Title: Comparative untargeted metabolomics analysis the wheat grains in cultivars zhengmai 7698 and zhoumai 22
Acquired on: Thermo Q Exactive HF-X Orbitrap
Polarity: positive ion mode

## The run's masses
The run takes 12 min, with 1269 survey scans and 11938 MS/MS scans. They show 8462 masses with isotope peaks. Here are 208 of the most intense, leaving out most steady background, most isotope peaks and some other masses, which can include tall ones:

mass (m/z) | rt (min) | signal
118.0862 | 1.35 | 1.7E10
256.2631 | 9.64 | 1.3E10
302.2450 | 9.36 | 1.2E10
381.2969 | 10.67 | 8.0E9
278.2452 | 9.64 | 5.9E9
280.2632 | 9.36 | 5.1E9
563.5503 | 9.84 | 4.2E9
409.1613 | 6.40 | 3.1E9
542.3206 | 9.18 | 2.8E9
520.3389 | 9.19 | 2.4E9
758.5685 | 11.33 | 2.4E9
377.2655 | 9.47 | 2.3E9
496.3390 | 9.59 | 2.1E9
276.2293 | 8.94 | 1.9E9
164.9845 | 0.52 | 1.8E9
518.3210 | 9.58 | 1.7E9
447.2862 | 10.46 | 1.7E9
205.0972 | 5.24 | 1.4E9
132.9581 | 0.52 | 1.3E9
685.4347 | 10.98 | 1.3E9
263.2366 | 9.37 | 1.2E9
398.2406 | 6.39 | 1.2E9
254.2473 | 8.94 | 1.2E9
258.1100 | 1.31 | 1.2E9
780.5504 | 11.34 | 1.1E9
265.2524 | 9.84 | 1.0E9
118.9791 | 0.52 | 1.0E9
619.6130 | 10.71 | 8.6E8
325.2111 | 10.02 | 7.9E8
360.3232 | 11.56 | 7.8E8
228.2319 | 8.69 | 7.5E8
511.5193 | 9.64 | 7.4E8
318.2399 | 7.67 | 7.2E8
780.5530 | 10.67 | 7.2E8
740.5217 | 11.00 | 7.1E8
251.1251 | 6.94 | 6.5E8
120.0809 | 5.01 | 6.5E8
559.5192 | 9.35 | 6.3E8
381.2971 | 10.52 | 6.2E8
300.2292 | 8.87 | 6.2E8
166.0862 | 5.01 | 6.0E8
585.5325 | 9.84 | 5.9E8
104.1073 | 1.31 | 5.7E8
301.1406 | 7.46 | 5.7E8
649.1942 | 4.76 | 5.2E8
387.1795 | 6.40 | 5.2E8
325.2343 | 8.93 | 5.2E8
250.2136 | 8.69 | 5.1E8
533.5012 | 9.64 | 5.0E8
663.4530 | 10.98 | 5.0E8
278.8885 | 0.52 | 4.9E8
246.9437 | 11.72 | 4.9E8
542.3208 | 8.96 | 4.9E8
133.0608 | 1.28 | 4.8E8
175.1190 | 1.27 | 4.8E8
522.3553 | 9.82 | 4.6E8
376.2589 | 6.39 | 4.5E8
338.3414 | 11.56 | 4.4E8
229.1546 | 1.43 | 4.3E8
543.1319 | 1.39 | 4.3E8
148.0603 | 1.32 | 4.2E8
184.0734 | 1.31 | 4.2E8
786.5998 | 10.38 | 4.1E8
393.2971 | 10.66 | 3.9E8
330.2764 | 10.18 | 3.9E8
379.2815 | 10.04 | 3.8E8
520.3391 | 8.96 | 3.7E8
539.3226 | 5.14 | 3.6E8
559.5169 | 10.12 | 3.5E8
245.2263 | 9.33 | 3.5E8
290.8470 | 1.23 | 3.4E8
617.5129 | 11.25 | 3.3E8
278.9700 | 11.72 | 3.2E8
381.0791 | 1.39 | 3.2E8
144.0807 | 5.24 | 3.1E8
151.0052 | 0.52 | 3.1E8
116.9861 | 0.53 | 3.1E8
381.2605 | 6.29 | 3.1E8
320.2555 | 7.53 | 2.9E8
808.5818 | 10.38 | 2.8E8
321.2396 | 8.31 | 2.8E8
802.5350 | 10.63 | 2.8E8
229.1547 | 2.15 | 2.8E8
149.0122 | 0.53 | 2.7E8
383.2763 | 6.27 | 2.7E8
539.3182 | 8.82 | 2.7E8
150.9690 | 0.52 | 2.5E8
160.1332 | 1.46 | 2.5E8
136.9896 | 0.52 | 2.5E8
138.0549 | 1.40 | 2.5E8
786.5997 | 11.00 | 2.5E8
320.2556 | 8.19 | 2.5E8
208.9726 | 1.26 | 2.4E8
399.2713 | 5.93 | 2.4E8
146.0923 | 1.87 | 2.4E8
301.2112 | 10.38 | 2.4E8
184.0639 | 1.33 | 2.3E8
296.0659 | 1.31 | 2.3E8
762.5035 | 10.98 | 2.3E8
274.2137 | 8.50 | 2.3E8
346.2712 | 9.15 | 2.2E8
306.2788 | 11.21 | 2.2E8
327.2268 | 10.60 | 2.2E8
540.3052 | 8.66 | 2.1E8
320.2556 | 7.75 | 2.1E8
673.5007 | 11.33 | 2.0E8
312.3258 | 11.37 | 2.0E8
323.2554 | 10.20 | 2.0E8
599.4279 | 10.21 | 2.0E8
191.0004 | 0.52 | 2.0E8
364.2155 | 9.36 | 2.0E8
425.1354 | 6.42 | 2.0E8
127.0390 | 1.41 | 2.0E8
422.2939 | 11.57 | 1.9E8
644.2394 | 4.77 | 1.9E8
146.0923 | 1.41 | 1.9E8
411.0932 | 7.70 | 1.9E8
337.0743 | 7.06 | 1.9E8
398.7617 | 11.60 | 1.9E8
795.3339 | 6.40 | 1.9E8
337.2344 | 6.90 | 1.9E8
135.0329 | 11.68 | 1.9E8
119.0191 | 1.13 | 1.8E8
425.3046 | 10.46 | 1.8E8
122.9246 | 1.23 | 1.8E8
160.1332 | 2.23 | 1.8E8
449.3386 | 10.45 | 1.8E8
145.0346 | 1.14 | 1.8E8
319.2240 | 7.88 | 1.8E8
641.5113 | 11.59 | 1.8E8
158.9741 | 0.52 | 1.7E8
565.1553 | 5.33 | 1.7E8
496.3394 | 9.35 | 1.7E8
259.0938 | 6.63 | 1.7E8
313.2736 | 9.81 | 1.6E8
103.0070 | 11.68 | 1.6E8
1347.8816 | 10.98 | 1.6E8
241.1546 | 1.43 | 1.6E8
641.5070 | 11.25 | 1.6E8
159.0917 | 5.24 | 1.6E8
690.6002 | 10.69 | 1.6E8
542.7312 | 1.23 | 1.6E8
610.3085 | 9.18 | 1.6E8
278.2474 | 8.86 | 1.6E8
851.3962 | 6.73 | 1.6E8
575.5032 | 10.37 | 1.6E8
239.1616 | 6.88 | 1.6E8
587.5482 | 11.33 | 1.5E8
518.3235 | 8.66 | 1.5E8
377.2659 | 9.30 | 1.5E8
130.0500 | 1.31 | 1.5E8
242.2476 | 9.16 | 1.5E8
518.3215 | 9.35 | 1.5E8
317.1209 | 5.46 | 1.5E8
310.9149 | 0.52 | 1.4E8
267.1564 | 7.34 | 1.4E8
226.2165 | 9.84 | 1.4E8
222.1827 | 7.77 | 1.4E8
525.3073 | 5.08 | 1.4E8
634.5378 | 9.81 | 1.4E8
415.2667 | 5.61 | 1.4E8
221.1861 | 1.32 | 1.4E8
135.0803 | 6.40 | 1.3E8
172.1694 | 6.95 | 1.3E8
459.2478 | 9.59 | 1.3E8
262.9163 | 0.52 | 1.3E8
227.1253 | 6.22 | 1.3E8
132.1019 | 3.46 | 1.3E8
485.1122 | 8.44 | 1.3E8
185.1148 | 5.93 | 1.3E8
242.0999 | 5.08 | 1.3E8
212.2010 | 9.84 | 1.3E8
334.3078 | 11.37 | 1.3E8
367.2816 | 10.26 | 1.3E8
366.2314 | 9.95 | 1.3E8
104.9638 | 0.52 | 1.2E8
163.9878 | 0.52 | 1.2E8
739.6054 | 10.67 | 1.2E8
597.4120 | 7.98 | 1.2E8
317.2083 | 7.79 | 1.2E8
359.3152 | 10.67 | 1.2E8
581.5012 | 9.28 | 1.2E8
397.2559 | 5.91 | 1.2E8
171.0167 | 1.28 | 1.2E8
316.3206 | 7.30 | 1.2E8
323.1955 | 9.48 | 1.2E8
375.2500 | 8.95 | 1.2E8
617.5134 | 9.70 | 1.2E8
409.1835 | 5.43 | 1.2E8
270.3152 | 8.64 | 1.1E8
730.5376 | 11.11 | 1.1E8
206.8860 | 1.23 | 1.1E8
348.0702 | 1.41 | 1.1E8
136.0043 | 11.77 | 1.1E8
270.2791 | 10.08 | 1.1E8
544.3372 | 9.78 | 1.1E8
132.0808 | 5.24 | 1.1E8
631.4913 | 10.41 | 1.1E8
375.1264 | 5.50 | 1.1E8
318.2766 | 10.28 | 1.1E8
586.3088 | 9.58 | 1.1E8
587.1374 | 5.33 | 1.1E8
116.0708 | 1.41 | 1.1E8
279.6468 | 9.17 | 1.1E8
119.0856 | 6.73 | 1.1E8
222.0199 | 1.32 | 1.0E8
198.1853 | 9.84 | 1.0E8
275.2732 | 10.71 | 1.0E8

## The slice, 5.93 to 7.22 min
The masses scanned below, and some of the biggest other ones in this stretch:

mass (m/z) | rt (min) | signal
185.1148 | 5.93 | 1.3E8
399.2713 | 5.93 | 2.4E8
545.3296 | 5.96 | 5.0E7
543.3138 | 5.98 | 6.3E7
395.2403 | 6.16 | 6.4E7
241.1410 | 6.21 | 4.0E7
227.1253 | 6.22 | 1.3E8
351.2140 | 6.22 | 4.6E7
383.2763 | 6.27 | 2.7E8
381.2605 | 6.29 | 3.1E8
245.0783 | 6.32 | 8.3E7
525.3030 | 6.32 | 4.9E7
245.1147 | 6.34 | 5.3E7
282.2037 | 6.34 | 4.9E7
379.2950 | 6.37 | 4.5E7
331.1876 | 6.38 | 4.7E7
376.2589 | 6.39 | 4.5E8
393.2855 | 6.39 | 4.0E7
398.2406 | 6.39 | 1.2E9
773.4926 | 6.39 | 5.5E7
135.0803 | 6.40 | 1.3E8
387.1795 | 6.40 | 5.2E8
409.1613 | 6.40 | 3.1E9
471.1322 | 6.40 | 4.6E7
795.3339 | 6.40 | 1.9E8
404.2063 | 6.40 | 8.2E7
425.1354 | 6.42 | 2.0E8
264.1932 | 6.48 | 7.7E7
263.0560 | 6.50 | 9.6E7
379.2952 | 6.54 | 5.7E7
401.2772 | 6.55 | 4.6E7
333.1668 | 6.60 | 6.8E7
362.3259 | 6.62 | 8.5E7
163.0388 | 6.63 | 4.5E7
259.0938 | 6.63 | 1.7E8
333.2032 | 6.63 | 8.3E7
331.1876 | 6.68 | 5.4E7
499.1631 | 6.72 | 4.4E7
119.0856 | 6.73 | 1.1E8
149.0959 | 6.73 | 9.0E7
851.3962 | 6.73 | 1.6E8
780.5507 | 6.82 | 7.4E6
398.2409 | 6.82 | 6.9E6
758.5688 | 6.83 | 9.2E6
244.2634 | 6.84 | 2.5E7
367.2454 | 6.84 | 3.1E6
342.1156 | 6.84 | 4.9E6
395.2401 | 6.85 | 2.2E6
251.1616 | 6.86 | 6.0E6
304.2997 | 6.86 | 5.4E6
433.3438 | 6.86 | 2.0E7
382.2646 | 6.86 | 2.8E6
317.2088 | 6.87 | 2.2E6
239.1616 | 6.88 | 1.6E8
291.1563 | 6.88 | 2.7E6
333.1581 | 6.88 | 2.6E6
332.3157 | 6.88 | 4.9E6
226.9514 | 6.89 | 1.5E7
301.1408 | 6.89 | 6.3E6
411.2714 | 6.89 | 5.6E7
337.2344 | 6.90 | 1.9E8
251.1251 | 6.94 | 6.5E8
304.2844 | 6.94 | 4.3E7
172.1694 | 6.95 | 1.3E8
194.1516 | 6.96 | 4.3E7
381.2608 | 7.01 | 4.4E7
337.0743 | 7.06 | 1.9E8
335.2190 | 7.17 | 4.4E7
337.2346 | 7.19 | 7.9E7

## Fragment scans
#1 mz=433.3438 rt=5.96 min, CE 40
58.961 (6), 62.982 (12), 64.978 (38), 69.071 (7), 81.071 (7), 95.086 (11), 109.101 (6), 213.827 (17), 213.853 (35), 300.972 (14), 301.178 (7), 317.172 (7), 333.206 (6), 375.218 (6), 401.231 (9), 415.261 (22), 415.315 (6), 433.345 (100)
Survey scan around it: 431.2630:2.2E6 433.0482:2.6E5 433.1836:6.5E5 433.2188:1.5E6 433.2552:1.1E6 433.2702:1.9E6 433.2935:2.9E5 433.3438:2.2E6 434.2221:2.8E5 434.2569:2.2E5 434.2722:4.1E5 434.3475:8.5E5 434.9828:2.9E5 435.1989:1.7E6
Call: By mass alone: 109.101 C8H13+, 95.086 C7H11+, 81.071 C6H9+, 69.071 C5H9+. The spectrum may be mixed.

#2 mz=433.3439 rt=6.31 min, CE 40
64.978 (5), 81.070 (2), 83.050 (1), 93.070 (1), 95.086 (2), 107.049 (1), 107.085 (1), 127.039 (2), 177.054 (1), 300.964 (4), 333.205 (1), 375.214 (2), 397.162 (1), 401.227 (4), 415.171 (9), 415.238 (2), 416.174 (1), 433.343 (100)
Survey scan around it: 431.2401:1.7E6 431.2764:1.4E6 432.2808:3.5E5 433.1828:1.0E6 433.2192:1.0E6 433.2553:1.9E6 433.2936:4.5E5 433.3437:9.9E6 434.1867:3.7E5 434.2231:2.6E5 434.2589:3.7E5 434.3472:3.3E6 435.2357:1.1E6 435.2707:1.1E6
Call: Ion formula probably C29H46NaO+. This ion alone may not settle the call.

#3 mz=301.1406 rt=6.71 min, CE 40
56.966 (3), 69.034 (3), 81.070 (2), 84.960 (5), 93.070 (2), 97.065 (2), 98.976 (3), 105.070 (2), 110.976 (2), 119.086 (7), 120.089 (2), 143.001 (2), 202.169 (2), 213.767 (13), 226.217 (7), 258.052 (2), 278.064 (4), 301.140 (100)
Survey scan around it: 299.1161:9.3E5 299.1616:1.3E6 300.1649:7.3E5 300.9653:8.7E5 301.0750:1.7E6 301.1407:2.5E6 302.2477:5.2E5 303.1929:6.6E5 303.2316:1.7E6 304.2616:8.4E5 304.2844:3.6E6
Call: Ion formula probably C16H22NaO4+. This scan alone may not settle the call. The spectrum may be mixed.

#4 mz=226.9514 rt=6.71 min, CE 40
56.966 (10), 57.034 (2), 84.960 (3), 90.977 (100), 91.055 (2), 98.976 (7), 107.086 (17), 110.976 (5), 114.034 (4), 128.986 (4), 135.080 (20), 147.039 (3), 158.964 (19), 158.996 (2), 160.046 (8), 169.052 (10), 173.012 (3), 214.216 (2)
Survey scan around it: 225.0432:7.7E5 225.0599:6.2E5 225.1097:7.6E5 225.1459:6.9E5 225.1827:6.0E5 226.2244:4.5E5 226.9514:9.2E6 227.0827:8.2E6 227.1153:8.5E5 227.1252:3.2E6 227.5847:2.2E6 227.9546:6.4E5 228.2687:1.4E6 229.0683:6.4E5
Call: Reads as salt cluster ion. This scan alone may not settle the call. The spectrum may be mixed.

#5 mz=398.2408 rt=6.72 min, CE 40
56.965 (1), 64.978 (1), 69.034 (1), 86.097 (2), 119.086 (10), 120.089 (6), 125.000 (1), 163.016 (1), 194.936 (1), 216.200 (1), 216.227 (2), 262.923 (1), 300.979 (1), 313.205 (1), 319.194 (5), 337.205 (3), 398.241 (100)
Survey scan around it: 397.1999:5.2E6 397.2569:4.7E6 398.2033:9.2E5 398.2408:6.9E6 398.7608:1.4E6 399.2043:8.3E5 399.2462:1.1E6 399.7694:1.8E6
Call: [M+Na]+ of C21H33N3O3, probably CC(C)(C)C(=O)Nc1cc(NC(=O)C(C)(C)C)cc(NC(=O)C(C)(C)C)c1. Likely class: Benzene and substituted derivatives. This ion alone may not settle the call.
Peaks:
398.241: C21H33N3NaO3+ (precursor)
119.086: C9H11+
86.097: C5H12N+
69.034: C4H5O+

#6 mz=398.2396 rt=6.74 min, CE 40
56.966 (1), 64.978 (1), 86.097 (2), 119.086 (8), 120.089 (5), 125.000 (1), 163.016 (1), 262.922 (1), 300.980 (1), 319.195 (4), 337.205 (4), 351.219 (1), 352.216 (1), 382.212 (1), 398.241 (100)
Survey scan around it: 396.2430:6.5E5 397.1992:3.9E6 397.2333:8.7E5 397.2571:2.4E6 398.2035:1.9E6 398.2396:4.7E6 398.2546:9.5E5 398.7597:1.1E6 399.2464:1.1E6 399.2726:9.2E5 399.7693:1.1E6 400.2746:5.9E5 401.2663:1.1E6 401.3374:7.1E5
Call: Ion formula probably C21H33N3NaO3+. This ion alone may not settle the call.
Peaks:
398.241: C21H33N3NaO3+ (precursor)
382.212: C20H29N3NaO3+
119.086: C9H11+
86.097: C5H12N+

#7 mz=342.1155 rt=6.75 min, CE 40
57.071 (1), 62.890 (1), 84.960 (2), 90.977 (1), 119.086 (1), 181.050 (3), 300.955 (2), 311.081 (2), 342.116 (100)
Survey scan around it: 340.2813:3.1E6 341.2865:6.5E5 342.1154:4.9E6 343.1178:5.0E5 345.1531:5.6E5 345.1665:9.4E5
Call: By mass alone: 119.086 C9H11+, 57.071 C4H9+.

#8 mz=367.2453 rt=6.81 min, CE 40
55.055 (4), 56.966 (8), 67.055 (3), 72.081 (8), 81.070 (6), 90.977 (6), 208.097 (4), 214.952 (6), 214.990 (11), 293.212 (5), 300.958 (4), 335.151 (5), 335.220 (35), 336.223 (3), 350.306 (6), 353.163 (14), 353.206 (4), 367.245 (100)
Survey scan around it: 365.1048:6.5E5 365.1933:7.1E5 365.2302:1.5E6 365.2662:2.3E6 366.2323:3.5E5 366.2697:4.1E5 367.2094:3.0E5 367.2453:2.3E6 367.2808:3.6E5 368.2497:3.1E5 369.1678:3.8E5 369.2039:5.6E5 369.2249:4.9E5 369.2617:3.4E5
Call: Neutral losses: CH4O to 335.220. By mass alone: 81.070 C6H9+, 72.081 C4H10N+, 67.055 C5H7+, 55.055 C4H7+.

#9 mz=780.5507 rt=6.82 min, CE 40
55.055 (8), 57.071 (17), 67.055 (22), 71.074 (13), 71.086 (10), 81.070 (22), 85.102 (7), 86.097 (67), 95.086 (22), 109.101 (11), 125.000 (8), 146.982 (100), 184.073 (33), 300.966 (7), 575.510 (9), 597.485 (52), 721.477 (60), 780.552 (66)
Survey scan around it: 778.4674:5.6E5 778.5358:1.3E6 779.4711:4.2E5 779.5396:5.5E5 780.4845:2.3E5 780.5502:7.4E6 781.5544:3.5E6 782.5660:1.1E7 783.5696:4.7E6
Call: Likely formula C42H80NO8P ([M+Na]+, ion C42H80NNaO8P+). Likely class: Glycerophospholipids.
Peaks:
780.552: C42H80NNaO8P+ (precursor)
721.477: C39H71NaO8P+
146.982: C2H5NaO4P+
109.101: C8H13+
95.086: C7H11+
86.097: C5H12N+
85.102: C6H13+
81.070: C6H9+
71.086: C5H11+
67.055: C5H7+
57.071: C4H9+
55.055: C4H7+

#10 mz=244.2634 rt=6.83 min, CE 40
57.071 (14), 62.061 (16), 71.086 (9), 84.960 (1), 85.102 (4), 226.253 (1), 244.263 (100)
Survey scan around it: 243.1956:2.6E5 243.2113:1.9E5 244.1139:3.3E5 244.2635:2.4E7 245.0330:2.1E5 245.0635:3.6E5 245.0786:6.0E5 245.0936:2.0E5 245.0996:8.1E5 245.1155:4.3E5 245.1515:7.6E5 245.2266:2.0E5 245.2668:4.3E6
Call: Likely formula C15H33NO ([M+H]+, ion C15H34NO+).
Possible structures for C15H33NO [M+H]+ (probability):
2-(tridecan-2-ylamino)ethanol, CCCCCCCCCCCC(C)NCCO: 0.16
not listed: 0.84
Peaks:
244.263: C15H34NO+ (precursor)
85.102: C6H13+
71.086: C5H11+
62.061: C2H8NO+
57.071: C4H9+

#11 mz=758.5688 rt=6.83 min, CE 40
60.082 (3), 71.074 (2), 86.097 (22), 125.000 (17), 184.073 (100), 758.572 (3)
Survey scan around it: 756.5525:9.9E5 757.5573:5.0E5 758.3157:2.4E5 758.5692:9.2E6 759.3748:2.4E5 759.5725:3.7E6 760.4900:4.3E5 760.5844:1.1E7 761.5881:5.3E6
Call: Level 3: PC 34:2 | C42H80NO8P | [M+H]+.
Peaks:
758.572: C42H81NO8P+ (precursor)
184.073: C5H15NO4P+
125.000: C2H6O4P+
86.097: C5H12N+

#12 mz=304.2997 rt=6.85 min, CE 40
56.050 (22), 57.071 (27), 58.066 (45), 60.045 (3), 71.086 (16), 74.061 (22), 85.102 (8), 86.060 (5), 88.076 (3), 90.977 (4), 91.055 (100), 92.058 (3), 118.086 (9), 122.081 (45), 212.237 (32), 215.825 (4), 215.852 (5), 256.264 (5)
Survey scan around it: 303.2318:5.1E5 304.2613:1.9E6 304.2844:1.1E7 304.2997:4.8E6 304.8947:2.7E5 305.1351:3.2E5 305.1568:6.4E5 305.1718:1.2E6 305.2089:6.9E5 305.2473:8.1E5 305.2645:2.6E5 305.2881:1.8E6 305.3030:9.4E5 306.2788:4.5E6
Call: Composition C21H38N+; not identified further. Likely class: Benzene and substituted derivatives.
Peaks:
212.237: C14H30N+
91.055: C7H7+
85.102: C6H13+
71.086: C5H11+
58.066: C3H8N+
57.071: C4H9+
56.050: C3H6N+

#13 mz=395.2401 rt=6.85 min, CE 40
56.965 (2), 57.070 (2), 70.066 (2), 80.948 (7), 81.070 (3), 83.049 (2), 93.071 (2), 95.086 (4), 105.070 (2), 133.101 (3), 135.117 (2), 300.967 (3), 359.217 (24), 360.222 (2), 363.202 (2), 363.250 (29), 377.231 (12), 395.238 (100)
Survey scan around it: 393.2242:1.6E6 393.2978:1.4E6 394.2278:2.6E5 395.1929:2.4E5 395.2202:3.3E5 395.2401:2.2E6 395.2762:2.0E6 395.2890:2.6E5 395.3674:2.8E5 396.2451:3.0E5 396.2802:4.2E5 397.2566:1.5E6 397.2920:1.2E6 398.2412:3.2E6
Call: Tentative formulas, best first: C17H35N2O8+ 0.18. Neutral losses: H2O to 377.231. By mass alone: 135.117 C10H15+, 133.101 C10H13+, 105.070 C8H9+, 95.086 C7H11+, 93.071 C7H9+, 83.049 C5H7O+, 81.070 C6H9+, 70.066 C4H8N+, 57.070 C4H9+. The spectrum may be mixed.

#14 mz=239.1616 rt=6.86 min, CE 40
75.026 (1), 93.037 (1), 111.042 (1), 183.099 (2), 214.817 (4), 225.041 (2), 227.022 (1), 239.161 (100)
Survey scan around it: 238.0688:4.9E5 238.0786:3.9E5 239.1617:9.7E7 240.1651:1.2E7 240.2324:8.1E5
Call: Reads as siloxane background ion. This scan alone may not settle the call.

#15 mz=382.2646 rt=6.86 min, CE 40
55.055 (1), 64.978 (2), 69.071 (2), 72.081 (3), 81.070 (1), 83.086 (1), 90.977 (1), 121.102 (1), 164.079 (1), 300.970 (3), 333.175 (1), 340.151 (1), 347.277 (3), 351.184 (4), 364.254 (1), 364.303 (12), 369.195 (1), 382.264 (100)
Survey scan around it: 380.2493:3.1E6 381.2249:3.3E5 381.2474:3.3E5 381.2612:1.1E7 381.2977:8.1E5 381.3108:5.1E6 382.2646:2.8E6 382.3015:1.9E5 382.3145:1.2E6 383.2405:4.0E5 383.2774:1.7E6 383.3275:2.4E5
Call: Ion formula probably C20H38NaO5+. What was isolated is the M+1 isotope of that ion.

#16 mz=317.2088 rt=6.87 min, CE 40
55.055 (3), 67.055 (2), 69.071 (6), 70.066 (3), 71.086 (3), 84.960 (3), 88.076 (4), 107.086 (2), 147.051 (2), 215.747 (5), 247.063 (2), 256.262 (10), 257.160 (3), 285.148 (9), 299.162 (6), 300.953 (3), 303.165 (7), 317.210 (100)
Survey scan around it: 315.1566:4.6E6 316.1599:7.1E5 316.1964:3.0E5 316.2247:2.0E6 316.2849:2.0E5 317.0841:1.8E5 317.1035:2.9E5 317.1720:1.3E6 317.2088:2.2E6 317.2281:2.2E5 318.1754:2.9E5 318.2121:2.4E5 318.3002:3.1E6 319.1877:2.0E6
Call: By mass alone: 107.086 C8H11+, 88.076 C4H10NO+, 71.086 C5H11+, 70.066 C4H8N+, 69.071 C5H9+, 67.055 C5H7+, 55.055 C4H7+. Commonly read as 70.066 (proline immonium), though other structures fit.

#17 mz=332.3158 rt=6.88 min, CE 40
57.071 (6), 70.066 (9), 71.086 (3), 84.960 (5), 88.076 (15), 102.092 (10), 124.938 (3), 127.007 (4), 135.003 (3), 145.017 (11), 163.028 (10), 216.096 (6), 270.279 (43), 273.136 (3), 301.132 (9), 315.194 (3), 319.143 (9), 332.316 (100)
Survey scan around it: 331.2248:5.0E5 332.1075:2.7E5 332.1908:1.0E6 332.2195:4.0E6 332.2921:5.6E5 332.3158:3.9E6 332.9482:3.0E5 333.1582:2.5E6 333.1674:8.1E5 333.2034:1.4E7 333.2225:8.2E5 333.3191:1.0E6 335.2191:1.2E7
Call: Composition C19H42NO3+; not identified further.
Peaks:
332.316: C19H42NO3+ (precursor)
270.279: C17H36NO+
102.092: C5H12NO+
88.076: C4H10NO+
71.086: C5H11+
70.066: C4H8N+
57.071: C4H9+

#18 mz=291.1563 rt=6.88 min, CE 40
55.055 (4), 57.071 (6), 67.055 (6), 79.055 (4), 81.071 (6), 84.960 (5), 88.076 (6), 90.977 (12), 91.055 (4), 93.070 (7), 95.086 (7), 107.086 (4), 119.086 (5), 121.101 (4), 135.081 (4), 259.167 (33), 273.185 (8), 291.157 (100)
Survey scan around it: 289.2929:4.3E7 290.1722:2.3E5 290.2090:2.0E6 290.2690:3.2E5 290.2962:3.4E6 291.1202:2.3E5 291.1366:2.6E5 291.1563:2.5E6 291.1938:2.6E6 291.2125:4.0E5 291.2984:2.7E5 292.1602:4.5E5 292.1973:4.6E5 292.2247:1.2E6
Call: Likely formula C15H24O4 ([M+Na]+, ion C15H24NaO4+). The spectrum may be mixed.

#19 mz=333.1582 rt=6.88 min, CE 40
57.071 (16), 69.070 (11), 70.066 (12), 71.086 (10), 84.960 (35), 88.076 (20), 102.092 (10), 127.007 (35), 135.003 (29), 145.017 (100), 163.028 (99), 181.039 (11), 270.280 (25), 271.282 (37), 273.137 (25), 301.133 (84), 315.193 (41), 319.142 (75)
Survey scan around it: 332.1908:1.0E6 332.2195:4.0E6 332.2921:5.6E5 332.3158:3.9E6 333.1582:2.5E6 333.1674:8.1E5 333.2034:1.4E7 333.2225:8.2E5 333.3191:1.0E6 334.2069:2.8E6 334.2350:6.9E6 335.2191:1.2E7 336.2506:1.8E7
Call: Neutral losses: CH4O to 301.133. By mass alone: 102.092 C5H12NO+, 88.076 C4H10NO+, 71.086 C5H11+, 70.066 C4H8N+, 69.070 C5H9+, 57.071 C4H9+. The spectrum may be mixed.

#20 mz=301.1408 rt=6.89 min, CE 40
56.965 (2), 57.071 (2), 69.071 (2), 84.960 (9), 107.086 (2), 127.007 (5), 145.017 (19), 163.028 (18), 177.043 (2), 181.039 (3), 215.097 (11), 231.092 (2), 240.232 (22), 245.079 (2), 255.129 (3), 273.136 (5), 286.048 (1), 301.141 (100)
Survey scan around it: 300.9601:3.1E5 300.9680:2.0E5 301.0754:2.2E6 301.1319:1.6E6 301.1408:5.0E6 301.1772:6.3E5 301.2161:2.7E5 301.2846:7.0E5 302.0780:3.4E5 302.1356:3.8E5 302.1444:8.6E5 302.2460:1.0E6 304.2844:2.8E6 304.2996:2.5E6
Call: Ion formula probably C16H22NaO4+. This scan alone may not settle the call. The spectrum may be mixed.

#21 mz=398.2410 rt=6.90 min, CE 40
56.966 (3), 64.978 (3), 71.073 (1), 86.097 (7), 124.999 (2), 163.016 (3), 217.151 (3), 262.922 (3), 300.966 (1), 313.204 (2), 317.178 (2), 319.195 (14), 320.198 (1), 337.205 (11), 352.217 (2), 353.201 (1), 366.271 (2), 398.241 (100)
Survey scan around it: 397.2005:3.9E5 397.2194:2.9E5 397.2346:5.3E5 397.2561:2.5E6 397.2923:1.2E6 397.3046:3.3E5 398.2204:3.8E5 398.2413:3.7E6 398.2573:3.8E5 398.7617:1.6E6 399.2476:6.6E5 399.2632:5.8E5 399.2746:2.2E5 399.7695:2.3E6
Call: By mass alone: 86.097 C5H12N+.

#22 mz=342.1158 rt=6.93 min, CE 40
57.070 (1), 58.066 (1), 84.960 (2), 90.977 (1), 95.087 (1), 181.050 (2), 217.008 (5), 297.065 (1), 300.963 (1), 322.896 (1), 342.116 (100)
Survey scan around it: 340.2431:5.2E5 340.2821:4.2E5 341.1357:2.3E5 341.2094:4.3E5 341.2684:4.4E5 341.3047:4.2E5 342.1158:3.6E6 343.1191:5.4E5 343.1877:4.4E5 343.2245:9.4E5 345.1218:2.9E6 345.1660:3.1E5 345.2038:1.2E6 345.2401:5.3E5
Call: By mass alone: 58.066 C3H8N+, 57.070 C4H9+.

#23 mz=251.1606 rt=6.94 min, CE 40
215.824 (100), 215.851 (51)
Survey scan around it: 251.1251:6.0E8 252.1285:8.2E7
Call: Ion formula probably C13H24NaO3+. May be an in-source fragment. The spectrum may be mixed.

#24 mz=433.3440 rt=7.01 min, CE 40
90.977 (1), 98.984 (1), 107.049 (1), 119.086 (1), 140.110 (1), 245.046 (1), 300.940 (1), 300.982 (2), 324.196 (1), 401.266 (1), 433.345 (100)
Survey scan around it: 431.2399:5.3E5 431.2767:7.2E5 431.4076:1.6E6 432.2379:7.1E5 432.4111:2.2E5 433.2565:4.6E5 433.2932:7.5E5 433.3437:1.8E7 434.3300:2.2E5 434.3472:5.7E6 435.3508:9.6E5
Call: Ion formula probably C29H46NaO+. This ion alone may not settle the call.

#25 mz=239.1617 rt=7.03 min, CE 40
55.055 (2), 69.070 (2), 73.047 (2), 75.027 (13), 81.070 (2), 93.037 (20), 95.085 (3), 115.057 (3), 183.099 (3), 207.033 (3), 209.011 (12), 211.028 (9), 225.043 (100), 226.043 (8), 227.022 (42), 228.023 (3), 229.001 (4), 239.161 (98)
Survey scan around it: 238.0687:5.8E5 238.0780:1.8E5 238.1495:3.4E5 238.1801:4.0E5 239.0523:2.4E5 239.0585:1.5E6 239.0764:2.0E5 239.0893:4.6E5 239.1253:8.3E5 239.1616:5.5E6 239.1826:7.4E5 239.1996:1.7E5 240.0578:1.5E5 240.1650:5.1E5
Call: Reads as siloxane background ion.

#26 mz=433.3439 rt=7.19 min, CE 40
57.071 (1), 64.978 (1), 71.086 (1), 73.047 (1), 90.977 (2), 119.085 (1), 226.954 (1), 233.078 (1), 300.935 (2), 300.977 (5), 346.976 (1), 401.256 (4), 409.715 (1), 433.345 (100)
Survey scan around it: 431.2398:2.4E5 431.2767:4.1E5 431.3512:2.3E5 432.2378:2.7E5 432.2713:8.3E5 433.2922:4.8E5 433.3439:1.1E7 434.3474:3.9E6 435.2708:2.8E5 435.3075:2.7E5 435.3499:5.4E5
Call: Ion formula probably C29H46NaO+. This ion alone may not settle the call.

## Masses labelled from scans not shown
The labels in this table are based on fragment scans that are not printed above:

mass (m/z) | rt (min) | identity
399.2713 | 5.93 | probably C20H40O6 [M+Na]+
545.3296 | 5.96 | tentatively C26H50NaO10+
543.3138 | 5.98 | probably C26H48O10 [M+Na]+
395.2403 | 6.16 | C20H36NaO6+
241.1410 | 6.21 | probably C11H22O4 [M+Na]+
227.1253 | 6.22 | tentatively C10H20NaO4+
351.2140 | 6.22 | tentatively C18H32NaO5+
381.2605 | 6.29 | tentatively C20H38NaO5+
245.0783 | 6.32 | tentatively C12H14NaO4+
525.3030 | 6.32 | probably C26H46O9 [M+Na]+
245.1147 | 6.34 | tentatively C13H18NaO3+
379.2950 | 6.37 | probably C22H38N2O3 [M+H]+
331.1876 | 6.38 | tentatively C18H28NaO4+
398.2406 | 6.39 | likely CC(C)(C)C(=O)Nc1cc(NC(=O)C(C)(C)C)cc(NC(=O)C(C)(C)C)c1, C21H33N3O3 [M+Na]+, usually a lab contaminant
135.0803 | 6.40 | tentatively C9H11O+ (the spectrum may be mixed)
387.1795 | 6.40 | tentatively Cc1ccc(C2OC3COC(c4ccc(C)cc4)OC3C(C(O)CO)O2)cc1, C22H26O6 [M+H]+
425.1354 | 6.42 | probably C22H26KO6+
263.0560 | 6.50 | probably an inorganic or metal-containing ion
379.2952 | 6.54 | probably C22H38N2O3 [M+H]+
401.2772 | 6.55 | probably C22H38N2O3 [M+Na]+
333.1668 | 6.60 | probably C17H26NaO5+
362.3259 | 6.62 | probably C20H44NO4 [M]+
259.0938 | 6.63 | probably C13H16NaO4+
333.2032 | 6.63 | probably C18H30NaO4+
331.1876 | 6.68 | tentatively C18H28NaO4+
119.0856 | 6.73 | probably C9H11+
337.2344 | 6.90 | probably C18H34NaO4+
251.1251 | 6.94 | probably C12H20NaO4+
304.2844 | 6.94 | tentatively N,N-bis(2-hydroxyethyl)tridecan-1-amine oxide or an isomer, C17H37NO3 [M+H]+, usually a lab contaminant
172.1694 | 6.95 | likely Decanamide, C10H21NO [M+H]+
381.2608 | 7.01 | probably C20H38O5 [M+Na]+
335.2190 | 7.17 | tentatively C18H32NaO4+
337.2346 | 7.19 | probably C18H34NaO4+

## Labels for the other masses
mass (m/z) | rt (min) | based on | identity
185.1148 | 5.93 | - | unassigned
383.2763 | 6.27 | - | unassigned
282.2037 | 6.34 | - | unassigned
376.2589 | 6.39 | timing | probably [M+H]+ of the molecule that gives 398.2406 (C21H33N3O3), usually a lab contaminant
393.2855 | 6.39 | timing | probably [M+NH4]+ of the molecule that gives 398.2406 (C21H33N3O3), usually a lab contaminant
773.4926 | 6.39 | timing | probably [2M+Na]+ of the molecule that gives 398.2406 (C21H33N3O3), usually a lab contaminant
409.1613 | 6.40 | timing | probably [M+Na]+ of the molecule that gives 387.1795 (C22H26O6)
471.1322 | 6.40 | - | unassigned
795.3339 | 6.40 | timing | probably [2M+Na]+ of the molecule that gives 387.1795 (C22H26O6)
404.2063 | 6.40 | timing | probably [M+NH4]+ of the molecule that gives 387.1795 (C22H26O6)
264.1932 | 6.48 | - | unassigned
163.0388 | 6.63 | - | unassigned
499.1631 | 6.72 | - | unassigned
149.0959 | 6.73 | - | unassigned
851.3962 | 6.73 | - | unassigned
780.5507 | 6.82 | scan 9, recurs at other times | probably C42H80NO8P [M+Na]+ (perhaps background, or a peak's tail)
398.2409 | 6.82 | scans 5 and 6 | likely CC(C)(C)C(=O)Nc1cc(NC(=O)C(C)(C)C)cc(NC(=O)C(C)(C)C)c1, C21H33N3O3 [M+Na]+, usually a lab contaminant
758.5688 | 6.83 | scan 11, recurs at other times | PC 34:2, C42H80NO8P [M+H]+ (perhaps background, or a peak's tail)
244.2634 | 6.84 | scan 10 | probably C15H33NO [M+H]+
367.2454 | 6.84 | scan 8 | unassigned
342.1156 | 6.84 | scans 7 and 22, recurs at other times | unassigned (perhaps background, or a peak's tail)
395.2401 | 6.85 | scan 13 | unassigned
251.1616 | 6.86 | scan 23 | tentatively C13H24NaO3+ (the spectrum may be mixed)
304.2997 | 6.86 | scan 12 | C21H38N+
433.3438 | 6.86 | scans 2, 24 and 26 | tentatively C29H46NaO+
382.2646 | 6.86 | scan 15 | perhaps an isotope peak of C20H38NaO5+
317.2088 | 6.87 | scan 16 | unassigned
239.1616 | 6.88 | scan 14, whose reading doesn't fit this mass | unassigned
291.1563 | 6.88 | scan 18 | probably C15H24O4 [M+Na]+ (the spectrum may be mixed)
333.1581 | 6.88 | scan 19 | unassigned
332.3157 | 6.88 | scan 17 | C19H42NO3+
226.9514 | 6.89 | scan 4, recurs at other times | probably a salt cluster ion (perhaps background, or a peak's tail)
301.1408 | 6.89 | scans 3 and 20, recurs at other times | tentatively C16H22NaO4+ (the spectrum may be mixed) (perhaps background, or a peak's tail)
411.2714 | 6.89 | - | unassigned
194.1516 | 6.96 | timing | probably [M+Na]+ of the molecule that gives 172.1694 (likely Decanamide)
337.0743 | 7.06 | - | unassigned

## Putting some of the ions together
- At 6.39 min, 4 masses probably come from one molecule, likely CC(C)(C)C(=O)Nc1cc(NC(=O)C(C)(C)C)cc(NC(=O)C(C)(C)C)c1 (C21H33N3O3), usually a lab contaminant: 398.2406 [M+Na]+, 376.2589 [M+H]+, 393.2855 [M+NH4]+ and 773.4926 [2M+Na]+.
- At 6.40 min, 4 masses probably come from one molecule, tentatively Cc1ccc(C2OC3COC(c4ccc(C)cc4)OC3C(C(O)CO)O2)cc1 (C22H26O6): 387.1795 [M+H]+, 409.1613 [M+Na]+, 404.2063 [M+NH4]+ and 795.3339 [2M+Na]+.
- At 6.95 min, 2 masses probably come from one molecule, likely Decanamide (C10H21NO): 172.1694 [M+H]+ and 194.1516 [M+Na]+.